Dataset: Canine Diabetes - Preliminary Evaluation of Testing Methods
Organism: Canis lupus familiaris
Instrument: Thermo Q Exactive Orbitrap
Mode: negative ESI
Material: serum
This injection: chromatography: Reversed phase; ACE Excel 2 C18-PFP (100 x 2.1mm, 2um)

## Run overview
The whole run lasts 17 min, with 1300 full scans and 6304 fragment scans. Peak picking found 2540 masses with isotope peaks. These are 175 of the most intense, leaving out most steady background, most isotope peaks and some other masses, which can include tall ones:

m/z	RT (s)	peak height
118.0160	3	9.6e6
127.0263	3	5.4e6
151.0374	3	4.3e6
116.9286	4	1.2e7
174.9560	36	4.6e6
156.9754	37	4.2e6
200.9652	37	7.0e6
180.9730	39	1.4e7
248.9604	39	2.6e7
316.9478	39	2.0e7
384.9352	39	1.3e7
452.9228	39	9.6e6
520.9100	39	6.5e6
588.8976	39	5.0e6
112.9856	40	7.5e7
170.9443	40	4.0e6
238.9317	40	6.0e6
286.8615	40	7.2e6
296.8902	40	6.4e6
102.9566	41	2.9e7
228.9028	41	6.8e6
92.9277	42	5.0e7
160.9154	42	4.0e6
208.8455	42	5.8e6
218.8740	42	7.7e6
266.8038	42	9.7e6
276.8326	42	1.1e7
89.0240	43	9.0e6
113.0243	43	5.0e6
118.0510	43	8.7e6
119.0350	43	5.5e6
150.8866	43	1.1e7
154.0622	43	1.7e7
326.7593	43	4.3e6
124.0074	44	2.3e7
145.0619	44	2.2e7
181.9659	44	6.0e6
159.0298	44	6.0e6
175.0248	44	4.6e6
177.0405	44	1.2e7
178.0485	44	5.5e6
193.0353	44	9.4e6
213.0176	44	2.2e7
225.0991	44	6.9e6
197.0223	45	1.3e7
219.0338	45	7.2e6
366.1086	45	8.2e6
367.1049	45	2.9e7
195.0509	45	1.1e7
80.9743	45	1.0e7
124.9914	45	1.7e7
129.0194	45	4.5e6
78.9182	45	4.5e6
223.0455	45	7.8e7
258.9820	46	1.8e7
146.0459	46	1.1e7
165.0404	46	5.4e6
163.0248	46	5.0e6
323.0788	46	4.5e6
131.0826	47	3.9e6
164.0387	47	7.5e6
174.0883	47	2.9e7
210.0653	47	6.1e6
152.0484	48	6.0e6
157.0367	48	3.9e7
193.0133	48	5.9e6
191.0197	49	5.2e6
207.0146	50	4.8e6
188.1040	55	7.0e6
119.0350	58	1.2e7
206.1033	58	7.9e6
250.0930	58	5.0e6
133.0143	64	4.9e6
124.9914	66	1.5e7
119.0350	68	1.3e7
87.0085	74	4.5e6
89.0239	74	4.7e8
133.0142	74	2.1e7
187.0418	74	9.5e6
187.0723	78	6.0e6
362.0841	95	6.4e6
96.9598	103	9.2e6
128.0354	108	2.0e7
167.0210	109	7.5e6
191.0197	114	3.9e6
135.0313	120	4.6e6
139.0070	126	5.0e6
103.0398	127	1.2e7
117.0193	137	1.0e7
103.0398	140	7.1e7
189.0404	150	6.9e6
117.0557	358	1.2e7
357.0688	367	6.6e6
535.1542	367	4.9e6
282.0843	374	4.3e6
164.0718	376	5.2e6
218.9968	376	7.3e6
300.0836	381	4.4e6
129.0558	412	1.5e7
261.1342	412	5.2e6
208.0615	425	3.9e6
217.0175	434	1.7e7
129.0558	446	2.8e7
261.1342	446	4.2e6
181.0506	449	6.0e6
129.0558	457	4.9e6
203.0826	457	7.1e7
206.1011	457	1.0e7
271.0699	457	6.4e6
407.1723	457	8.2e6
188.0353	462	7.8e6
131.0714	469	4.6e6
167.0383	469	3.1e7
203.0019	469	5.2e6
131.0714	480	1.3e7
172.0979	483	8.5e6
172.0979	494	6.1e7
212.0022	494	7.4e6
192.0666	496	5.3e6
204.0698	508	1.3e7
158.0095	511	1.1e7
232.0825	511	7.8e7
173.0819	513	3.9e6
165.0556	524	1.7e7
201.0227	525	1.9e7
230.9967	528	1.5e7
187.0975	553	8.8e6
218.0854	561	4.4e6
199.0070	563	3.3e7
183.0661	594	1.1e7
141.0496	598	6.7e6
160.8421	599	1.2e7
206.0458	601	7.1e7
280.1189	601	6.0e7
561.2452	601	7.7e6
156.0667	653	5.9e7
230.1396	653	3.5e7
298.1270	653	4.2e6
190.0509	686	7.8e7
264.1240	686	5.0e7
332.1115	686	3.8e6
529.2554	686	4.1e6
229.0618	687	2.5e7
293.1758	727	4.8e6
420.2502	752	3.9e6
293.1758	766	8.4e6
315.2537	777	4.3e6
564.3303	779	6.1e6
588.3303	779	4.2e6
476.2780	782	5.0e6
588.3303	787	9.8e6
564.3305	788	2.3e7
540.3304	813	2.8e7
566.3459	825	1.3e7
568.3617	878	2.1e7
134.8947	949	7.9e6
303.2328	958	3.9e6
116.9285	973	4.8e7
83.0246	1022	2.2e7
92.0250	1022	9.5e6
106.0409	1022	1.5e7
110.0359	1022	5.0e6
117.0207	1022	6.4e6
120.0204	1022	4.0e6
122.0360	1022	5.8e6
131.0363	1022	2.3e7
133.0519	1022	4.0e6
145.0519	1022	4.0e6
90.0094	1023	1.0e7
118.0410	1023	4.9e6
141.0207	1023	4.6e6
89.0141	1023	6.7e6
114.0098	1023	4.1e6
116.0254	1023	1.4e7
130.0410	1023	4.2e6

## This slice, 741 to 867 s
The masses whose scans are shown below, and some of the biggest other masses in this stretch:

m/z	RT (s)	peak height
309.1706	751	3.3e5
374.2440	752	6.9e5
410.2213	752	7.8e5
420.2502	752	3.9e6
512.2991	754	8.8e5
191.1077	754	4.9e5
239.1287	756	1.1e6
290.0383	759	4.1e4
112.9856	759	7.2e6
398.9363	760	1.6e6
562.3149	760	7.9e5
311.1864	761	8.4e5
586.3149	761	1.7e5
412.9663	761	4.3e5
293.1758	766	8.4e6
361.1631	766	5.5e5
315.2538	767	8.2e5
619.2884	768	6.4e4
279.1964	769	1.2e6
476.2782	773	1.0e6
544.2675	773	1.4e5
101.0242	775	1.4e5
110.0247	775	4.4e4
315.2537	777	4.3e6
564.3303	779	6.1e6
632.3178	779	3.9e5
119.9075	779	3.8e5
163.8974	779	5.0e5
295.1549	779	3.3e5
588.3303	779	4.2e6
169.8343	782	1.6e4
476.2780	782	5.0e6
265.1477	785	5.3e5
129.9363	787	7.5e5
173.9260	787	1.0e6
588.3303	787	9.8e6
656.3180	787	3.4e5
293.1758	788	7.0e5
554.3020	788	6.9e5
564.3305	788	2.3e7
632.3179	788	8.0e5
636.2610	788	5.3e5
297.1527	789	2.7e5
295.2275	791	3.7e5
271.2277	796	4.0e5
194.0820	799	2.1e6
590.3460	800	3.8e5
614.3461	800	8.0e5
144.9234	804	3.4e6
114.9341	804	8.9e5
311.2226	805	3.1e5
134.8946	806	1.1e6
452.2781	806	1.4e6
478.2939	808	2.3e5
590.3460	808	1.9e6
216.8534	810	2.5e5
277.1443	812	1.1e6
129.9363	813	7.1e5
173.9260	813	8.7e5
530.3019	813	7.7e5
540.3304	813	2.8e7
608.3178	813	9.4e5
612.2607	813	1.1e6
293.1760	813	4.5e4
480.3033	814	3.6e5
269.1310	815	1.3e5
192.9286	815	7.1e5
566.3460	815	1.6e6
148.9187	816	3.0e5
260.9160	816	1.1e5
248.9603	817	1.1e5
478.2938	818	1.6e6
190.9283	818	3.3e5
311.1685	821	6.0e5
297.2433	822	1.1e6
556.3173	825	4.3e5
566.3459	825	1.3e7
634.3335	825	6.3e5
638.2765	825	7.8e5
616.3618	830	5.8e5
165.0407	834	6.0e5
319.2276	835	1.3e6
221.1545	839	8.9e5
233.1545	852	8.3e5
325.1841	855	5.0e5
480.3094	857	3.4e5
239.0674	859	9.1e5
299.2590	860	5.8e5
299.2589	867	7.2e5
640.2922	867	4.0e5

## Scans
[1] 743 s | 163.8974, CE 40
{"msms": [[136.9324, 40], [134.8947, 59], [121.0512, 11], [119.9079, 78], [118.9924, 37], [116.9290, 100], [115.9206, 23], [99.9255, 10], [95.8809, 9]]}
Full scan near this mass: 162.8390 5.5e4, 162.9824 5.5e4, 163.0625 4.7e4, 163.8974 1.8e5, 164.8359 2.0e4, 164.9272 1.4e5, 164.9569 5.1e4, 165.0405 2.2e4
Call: Likely inorganic or metal-containing ion.

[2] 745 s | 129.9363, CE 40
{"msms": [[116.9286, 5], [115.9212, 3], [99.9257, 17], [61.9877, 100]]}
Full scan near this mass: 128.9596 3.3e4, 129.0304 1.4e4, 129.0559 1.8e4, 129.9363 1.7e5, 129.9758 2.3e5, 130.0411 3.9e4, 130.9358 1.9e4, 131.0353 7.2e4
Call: Likely inorganic or metal-containing ion. The spectrum may be mixed.

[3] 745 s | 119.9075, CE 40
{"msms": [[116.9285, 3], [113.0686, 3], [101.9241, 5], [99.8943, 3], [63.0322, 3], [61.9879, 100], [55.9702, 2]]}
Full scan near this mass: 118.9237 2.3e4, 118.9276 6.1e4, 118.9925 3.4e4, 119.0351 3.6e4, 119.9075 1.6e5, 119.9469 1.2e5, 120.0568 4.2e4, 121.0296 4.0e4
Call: Likely inorganic or metal-containing ion. The spectrum may be mixed.

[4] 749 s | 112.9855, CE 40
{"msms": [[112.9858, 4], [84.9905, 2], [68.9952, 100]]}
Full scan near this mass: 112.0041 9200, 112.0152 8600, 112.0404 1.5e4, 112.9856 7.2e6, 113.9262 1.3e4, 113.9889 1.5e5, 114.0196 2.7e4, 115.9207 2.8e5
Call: Losses from the precursor: CO2 to 68.9952. Likely Trifluoroacetic acid, O=C(O)C(F)(F)F (C2HF3O2, [M-H]-).
Chance of each structure for C2HF3O2 [M-H]-: Trifluoroacetic acid, O=C(O)C(F)(F)F (0.81) | something else (0.19)

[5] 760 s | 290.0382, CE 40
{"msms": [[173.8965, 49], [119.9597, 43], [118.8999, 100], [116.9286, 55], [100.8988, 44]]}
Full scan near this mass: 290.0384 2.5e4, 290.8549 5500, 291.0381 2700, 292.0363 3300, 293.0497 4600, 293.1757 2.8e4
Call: Likely inorganic or metal-containing ion.

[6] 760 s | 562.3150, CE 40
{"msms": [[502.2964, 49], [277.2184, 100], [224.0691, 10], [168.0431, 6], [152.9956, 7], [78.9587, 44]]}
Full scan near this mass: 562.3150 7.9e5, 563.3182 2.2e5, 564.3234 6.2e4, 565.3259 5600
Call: LPC 18:3, C26H48NO7P, [M+HCOO]-; lysophosphatidylcholine by its class-specific fragments.

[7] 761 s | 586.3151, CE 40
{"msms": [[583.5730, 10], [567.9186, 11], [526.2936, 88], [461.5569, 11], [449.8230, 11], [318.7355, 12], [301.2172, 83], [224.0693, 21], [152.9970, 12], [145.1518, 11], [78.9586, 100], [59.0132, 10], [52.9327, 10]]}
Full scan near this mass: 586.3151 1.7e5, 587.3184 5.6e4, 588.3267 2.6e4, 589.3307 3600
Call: Lipid: LPC 20:5 (C28H48NO7P, [M+HCOO]-).

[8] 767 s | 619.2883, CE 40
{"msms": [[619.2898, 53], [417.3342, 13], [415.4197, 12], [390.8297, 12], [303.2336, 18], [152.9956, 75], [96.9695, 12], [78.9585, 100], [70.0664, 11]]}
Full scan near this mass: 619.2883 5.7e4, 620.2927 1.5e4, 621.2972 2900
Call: Likely the lipid LPI 20:4 (C29H49O12P, [M-H]-).

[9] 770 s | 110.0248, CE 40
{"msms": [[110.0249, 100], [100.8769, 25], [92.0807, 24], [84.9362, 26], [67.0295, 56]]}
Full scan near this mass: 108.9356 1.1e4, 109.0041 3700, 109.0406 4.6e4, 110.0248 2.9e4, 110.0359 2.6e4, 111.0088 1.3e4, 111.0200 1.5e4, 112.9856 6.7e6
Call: Composition C5H4NO2-; not identified further. Much of the strong signal is not assigned to this ion.

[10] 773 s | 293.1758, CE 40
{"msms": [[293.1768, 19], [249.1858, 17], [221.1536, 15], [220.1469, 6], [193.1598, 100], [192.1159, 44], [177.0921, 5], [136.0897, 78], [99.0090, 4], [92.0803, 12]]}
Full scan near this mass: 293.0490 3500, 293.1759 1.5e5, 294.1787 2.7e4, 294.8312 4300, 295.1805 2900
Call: Composition C17H25O4-; not identified further.

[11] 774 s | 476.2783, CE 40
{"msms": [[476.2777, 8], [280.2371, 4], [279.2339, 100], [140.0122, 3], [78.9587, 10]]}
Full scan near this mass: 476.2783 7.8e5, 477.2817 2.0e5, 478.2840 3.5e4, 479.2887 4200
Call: lysophosphatidylethanolamine; LPE 18:2; C23H44NO7P; [M-H]-. The chain is known only by its carbons and double bonds.

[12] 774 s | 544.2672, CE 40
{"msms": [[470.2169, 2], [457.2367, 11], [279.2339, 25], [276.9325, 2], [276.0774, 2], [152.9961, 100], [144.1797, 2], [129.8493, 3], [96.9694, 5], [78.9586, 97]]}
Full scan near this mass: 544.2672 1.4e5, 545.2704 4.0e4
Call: Comes out with scan 11, and the two masses fit one molecule, C23H44NO7P, as [M-H]- there and [M-H+HCOONa]- here. From this scan alone: [M-H]- of LPS 20:4, C26H44NO9P.

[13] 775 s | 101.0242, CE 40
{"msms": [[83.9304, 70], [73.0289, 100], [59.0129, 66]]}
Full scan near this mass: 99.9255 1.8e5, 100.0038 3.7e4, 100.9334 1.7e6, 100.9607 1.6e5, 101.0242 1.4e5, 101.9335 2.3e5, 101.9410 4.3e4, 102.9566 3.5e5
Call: Composition C4H5O3-; not identified further.

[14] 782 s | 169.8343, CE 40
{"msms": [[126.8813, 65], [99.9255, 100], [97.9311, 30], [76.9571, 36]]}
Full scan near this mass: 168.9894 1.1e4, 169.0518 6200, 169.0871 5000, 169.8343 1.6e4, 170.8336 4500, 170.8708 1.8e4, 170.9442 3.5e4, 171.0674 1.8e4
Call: Likely inorganic or metal-containing ion.

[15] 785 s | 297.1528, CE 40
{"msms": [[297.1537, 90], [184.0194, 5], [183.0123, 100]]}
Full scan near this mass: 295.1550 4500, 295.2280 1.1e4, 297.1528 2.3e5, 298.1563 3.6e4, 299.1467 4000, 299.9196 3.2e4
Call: Likely formula C16H26O3S ([M-H]-, ion C16H25O3S-). Likely class: Benzene and substituted derivatives.
Chance of each structure for C16H26O3S [M-H]-: 4-decan-3-ylbenzenesulfonic acid, CCCCCCCC(CC)c1ccc(S(=O)(=O)O)cc1 (0.19) | 4-decan-2-ylbenzenesulfonic acid, CCCCCCCCC(C)c1ccc(S(=O)(=O)O)cc1 (0.07) | 4-decylbenzenesulfonic acid, CCCCCCCCCCc1ccc(S(=O)(=O)O)cc1 (0.05) | 4-decan-5-ylbenzenesulfonic acid, CCCCCC(CCCC)c1ccc(S(=O)(=O)O)cc1 (0.04) | C10-LAS, CCCCCCC(CCC)c1ccc(S(=O)(=O)O)cc1 (0.04) | something else (0.61)

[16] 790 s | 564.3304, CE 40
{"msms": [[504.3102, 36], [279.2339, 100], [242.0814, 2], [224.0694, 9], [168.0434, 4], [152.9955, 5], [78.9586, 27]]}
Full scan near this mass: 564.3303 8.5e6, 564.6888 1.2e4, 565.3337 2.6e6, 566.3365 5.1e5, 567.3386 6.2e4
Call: [M+HCOO]- of LPC 18:2, C26H50NO7P (rule-based lipid annotation).

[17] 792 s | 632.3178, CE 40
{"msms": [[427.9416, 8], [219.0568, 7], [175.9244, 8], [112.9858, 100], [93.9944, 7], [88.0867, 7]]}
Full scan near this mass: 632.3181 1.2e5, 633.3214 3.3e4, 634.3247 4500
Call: Appears at about the same time as scan 16, and the two masses fit one molecule, C26H50NO7P, as [M+HCOO]- there and [M+HCOO+HCOONa]- here. So this ion is probably C28H52NNaO11P-.

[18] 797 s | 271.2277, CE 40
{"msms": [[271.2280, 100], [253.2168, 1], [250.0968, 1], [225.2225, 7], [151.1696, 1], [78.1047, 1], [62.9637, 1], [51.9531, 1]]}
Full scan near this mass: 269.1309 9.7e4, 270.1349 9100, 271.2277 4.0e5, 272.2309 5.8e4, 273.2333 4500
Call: Composition C16H31O3-; not identified further. Likely class: Fatty Acyls.

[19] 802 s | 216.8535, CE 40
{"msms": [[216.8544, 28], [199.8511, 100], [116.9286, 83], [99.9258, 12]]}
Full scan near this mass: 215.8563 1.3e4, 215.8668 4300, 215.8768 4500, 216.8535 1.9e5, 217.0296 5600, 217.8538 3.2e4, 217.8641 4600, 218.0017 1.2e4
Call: Likely inorganic or metal-containing ion.

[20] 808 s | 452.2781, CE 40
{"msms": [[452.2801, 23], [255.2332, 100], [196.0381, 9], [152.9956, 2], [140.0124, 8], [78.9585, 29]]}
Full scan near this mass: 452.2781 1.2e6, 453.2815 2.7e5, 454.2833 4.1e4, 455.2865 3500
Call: Lipid: LPE 16:0 (C21H44NO7P, [M-H]-).

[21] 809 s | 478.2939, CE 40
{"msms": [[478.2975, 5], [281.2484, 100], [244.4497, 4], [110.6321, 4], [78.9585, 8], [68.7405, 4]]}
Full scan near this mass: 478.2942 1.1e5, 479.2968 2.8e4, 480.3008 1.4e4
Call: Tentatively the lipid LPE 18:1 (C23H46NO7P, [M-H]-).

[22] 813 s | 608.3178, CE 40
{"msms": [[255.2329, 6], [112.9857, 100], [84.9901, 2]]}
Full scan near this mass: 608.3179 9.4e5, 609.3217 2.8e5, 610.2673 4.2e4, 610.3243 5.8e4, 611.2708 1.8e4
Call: Composition C26H52NNaO11P-; not identified further. This ion alone may not settle the call.

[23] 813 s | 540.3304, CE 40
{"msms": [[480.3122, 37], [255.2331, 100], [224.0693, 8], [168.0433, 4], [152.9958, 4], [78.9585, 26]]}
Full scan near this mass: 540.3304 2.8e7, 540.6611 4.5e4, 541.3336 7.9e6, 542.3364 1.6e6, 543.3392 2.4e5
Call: lysophosphatidylcholine; LPC 16:0; C24H50NO7P; [M+HCOO]-.

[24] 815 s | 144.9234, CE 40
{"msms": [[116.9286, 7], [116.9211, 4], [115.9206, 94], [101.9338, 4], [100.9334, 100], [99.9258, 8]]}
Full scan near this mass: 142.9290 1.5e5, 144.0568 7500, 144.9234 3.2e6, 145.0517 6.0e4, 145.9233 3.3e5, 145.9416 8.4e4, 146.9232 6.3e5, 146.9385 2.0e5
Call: Likely inorganic or metal-containing ion.

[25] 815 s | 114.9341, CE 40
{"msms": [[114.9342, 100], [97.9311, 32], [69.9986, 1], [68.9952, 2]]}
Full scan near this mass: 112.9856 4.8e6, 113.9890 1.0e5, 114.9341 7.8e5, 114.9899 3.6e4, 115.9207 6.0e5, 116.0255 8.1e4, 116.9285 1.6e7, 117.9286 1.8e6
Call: Likely inorganic or metal-containing ion. This scan alone may not settle the call.

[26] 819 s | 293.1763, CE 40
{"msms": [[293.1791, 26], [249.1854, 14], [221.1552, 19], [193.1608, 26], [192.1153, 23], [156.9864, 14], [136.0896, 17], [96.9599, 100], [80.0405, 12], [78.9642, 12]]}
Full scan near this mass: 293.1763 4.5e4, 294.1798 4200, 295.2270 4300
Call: Losses from the precursor: CO2 to 249.1854. Composition C17H25O4-; not identified further. This scan alone may not settle the call. Much of the strong signal is not assigned to this ion.

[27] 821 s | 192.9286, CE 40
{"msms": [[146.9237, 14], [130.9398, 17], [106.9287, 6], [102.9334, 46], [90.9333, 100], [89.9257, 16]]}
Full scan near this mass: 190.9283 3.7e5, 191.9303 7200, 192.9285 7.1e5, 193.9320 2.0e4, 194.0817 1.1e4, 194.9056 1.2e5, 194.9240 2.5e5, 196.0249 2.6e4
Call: Likely inorganic or metal-containing ion.

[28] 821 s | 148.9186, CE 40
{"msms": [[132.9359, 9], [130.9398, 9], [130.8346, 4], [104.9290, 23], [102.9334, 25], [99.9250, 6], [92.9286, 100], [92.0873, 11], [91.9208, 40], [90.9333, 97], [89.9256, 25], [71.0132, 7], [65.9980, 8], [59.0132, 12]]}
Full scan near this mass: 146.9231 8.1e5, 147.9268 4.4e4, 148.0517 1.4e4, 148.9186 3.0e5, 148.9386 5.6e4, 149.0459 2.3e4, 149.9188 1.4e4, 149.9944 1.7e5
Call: Likely inorganic or metal-containing ion.

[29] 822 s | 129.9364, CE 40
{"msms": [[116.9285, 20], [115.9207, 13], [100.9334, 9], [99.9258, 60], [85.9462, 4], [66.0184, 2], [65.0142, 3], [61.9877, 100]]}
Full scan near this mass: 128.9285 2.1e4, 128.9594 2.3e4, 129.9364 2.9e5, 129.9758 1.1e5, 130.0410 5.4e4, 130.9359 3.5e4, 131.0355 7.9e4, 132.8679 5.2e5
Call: Likely inorganic or metal-containing ion.

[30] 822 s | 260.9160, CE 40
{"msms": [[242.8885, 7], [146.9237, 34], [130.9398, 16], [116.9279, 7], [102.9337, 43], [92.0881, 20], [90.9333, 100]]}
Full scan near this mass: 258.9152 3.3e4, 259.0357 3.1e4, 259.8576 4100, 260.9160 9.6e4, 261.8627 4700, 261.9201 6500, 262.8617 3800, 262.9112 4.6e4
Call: Likely inorganic or metal-containing ion.

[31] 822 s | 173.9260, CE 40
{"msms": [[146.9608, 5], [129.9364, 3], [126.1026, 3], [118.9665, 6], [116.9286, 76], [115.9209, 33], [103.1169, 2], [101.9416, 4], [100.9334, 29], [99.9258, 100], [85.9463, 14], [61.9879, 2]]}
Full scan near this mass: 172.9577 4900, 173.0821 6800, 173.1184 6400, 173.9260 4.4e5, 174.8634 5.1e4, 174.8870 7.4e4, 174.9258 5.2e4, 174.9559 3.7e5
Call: Likely inorganic or metal-containing ion.

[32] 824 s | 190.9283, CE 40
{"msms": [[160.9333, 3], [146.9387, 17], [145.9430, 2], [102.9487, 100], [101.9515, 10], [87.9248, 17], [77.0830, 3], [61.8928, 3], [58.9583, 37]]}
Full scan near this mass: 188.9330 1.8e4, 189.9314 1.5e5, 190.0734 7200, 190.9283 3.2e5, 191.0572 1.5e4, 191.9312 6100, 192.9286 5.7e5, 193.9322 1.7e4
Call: Likely inorganic or metal-containing ion.

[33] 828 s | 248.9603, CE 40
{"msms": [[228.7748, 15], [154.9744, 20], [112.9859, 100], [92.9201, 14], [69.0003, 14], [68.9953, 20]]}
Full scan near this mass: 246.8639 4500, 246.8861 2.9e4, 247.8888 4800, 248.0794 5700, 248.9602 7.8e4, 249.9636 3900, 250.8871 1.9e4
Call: Likely inorganic or metal-containing ion.

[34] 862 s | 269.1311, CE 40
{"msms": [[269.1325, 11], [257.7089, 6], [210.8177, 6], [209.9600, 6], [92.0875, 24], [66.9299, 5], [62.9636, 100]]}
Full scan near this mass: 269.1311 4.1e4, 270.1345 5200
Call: Tentative composition C14H22O3P-.

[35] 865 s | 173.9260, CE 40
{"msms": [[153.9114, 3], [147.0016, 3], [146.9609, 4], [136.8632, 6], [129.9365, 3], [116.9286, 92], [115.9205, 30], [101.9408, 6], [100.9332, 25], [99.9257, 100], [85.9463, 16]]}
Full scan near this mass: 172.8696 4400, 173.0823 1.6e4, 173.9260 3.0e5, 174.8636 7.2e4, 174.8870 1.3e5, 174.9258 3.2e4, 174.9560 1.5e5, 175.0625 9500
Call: Likely inorganic or metal-containing ion.

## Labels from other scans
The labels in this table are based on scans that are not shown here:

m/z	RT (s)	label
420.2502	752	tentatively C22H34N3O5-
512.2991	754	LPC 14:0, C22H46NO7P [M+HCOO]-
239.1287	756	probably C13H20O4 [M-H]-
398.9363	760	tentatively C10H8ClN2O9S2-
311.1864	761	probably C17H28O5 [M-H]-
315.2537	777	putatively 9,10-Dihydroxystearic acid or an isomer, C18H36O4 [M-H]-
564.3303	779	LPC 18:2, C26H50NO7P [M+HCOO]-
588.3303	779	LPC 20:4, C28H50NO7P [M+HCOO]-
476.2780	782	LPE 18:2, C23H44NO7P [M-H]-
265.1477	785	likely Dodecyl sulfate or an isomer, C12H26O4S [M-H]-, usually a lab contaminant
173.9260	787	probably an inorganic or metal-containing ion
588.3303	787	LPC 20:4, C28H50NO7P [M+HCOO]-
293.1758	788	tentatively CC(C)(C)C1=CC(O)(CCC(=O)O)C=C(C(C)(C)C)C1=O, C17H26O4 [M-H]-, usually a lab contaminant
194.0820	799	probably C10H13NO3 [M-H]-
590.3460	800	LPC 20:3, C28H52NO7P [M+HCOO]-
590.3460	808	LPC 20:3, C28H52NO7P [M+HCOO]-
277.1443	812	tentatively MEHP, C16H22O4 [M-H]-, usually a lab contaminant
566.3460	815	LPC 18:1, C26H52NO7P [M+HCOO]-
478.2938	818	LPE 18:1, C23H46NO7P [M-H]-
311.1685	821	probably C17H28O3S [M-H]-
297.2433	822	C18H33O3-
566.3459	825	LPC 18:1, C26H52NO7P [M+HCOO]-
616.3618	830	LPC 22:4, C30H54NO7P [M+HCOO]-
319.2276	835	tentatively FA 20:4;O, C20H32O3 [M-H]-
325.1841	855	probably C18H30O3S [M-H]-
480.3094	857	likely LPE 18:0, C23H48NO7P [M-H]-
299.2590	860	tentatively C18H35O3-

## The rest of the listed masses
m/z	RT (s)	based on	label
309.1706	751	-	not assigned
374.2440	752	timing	probably [M-H]- of the molecule that gives 420.2502 (tentatively C21H33N3O3)
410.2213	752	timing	probably [M+Cl]- of the molecule that gives 420.2502 (tentatively C21H33N3O3)
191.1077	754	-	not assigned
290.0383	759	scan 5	probably an inorganic or metal-containing ion
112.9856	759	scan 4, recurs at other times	likely Trifluoroacetic acid, C2HF3O2 [M-H]-, usually a lab contaminant (perhaps background, or a peak's tail)
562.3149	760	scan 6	LPC 18:3, C26H48NO7P [M+HCOO]-
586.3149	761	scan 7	LPC 20:5, C28H48NO7P [M+HCOO]-
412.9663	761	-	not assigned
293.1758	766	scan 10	C17H25O4-
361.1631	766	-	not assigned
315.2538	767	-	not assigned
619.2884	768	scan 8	likely LPI 20:4, C29H49O12P [M-H]-
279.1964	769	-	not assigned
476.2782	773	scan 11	LPE 18:2, C23H44NO7P [M-H]-
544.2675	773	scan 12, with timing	LPS 20:4, C26H44NO9P [M-H]-, though it may just be [M-H+HCOONa]- of the molecule that gives 476.2782 (LPE 18:2)
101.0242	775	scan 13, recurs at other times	C4H5O3- (perhaps background, or a peak's tail)
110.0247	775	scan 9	probably C5H4NO2- (the spectrum may be mixed)
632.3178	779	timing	probably [M+HCOO+HCOONa]- of the molecule that gives 564.3303 (LPC 18:2)
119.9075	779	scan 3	probably an inorganic or metal-containing ion
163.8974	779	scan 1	probably an inorganic or metal-containing ion
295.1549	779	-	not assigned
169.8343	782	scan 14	probably an inorganic or metal-containing ion
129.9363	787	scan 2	probably an inorganic or metal-containing ion
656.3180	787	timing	probably [M+HCOO+HCOONa]- of the molecule that gives 588.3303 (LPC 20:4)
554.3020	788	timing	probably [M+Cl]- of the molecule that gives 564.3305 (LPC 18:2)
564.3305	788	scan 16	LPC 18:2, C26H50NO7P [M+HCOO]-
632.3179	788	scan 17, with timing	probably [M+HCOO+HCOONa]- of the molecule that gives 564.3305 (LPC 18:2)
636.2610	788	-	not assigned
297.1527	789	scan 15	probably C16H26O3S [M-H]-
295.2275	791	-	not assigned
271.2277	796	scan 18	C16H31O3-
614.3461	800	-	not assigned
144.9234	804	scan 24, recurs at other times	probably an inorganic or metal-containing ion (perhaps background, or a peak's tail)
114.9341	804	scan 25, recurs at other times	probably an inorganic or metal-containing ion (perhaps background, or a peak's tail)
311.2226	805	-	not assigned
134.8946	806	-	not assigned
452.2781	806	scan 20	LPE 16:0, C21H44NO7P [M-H]-
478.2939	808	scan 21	tentatively LPE 18:1, C23H46NO7P [M-H]-
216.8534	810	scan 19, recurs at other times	probably an inorganic or metal-containing ion (perhaps background, or a peak's tail)
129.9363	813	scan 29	probably an inorganic or metal-containing ion
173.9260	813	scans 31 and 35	probably an inorganic or metal-containing ion
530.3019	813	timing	probably [M+Cl]- of the molecule that gives 540.3304 (LPC 16:0)
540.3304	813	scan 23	LPC 16:0, C24H50NO7P [M+HCOO]-
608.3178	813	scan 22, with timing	probably [M+HCOO+HCOONa]- of the molecule that gives 540.3304 (LPC 16:0)
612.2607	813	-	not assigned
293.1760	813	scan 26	probably C17H25O4- (the spectrum may be mixed)
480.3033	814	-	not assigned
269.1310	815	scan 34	tentatively C14H22O3P-
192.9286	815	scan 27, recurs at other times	probably an inorganic or metal-containing ion (perhaps background, or a peak's tail)
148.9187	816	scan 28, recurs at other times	probably an inorganic or metal-containing ion (perhaps background, or a peak's tail)
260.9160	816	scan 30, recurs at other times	probably an inorganic or metal-containing ion (perhaps background, or a peak's tail)
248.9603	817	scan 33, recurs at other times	probably an inorganic or metal-containing ion (perhaps background, or a peak's tail)
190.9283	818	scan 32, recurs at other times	probably an inorganic or metal-containing ion (perhaps background, or a peak's tail)
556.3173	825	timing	probably [M+Cl]- of the molecule that gives 566.3459 (LPC 18:1)
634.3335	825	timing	probably [M+HCOO+HCOONa]- of the molecule that gives 566.3459 (LPC 18:1)
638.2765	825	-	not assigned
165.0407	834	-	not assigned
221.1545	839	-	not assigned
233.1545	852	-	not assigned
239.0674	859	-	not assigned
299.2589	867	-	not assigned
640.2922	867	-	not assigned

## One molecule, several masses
- At 752 s, 3 masses probably come from one molecule, C21H33N3O3: 420.2502 [M+HCOO]-, 374.2440 [M-H]- and 410.2213 [M+Cl]-.
- At 779 s, 2 masses probably come from one molecule, LPC 18:2 (C26H50NO7P): 564.3303 [M+HCOO]- and 632.3178 [M+HCOO+HCOONa]-.
- At 787 s, 2 masses probably come from one molecule, LPC 20:4 (C28H50NO7P): 588.3303 [M+HCOO]- and 656.3180 [M+HCOO+HCOONa]-.
- At 788 s, 3 masses probably come from one molecule, LPC 18:2 (C26H50NO7P): 564.3305 [M+HCOO]-, 554.3020 [M+Cl]- and 632.3179 [M+HCOO+HCOONa]-.
- At 813 s, 3 masses probably come from one molecule, LPC 16:0 (C24H50NO7P): 540.3304 [M+HCOO]-, 530.3019 [M+Cl]- and 608.3178 [M+HCOO+HCOONa]-.
- At 825 s, 3 masses probably come from one molecule, LPC 18:1 (C26H52NO7P): 566.3459 [M+HCOO]-, 556.3173 [M+Cl]- and 634.3335 [M+HCOO+HCOONa]-.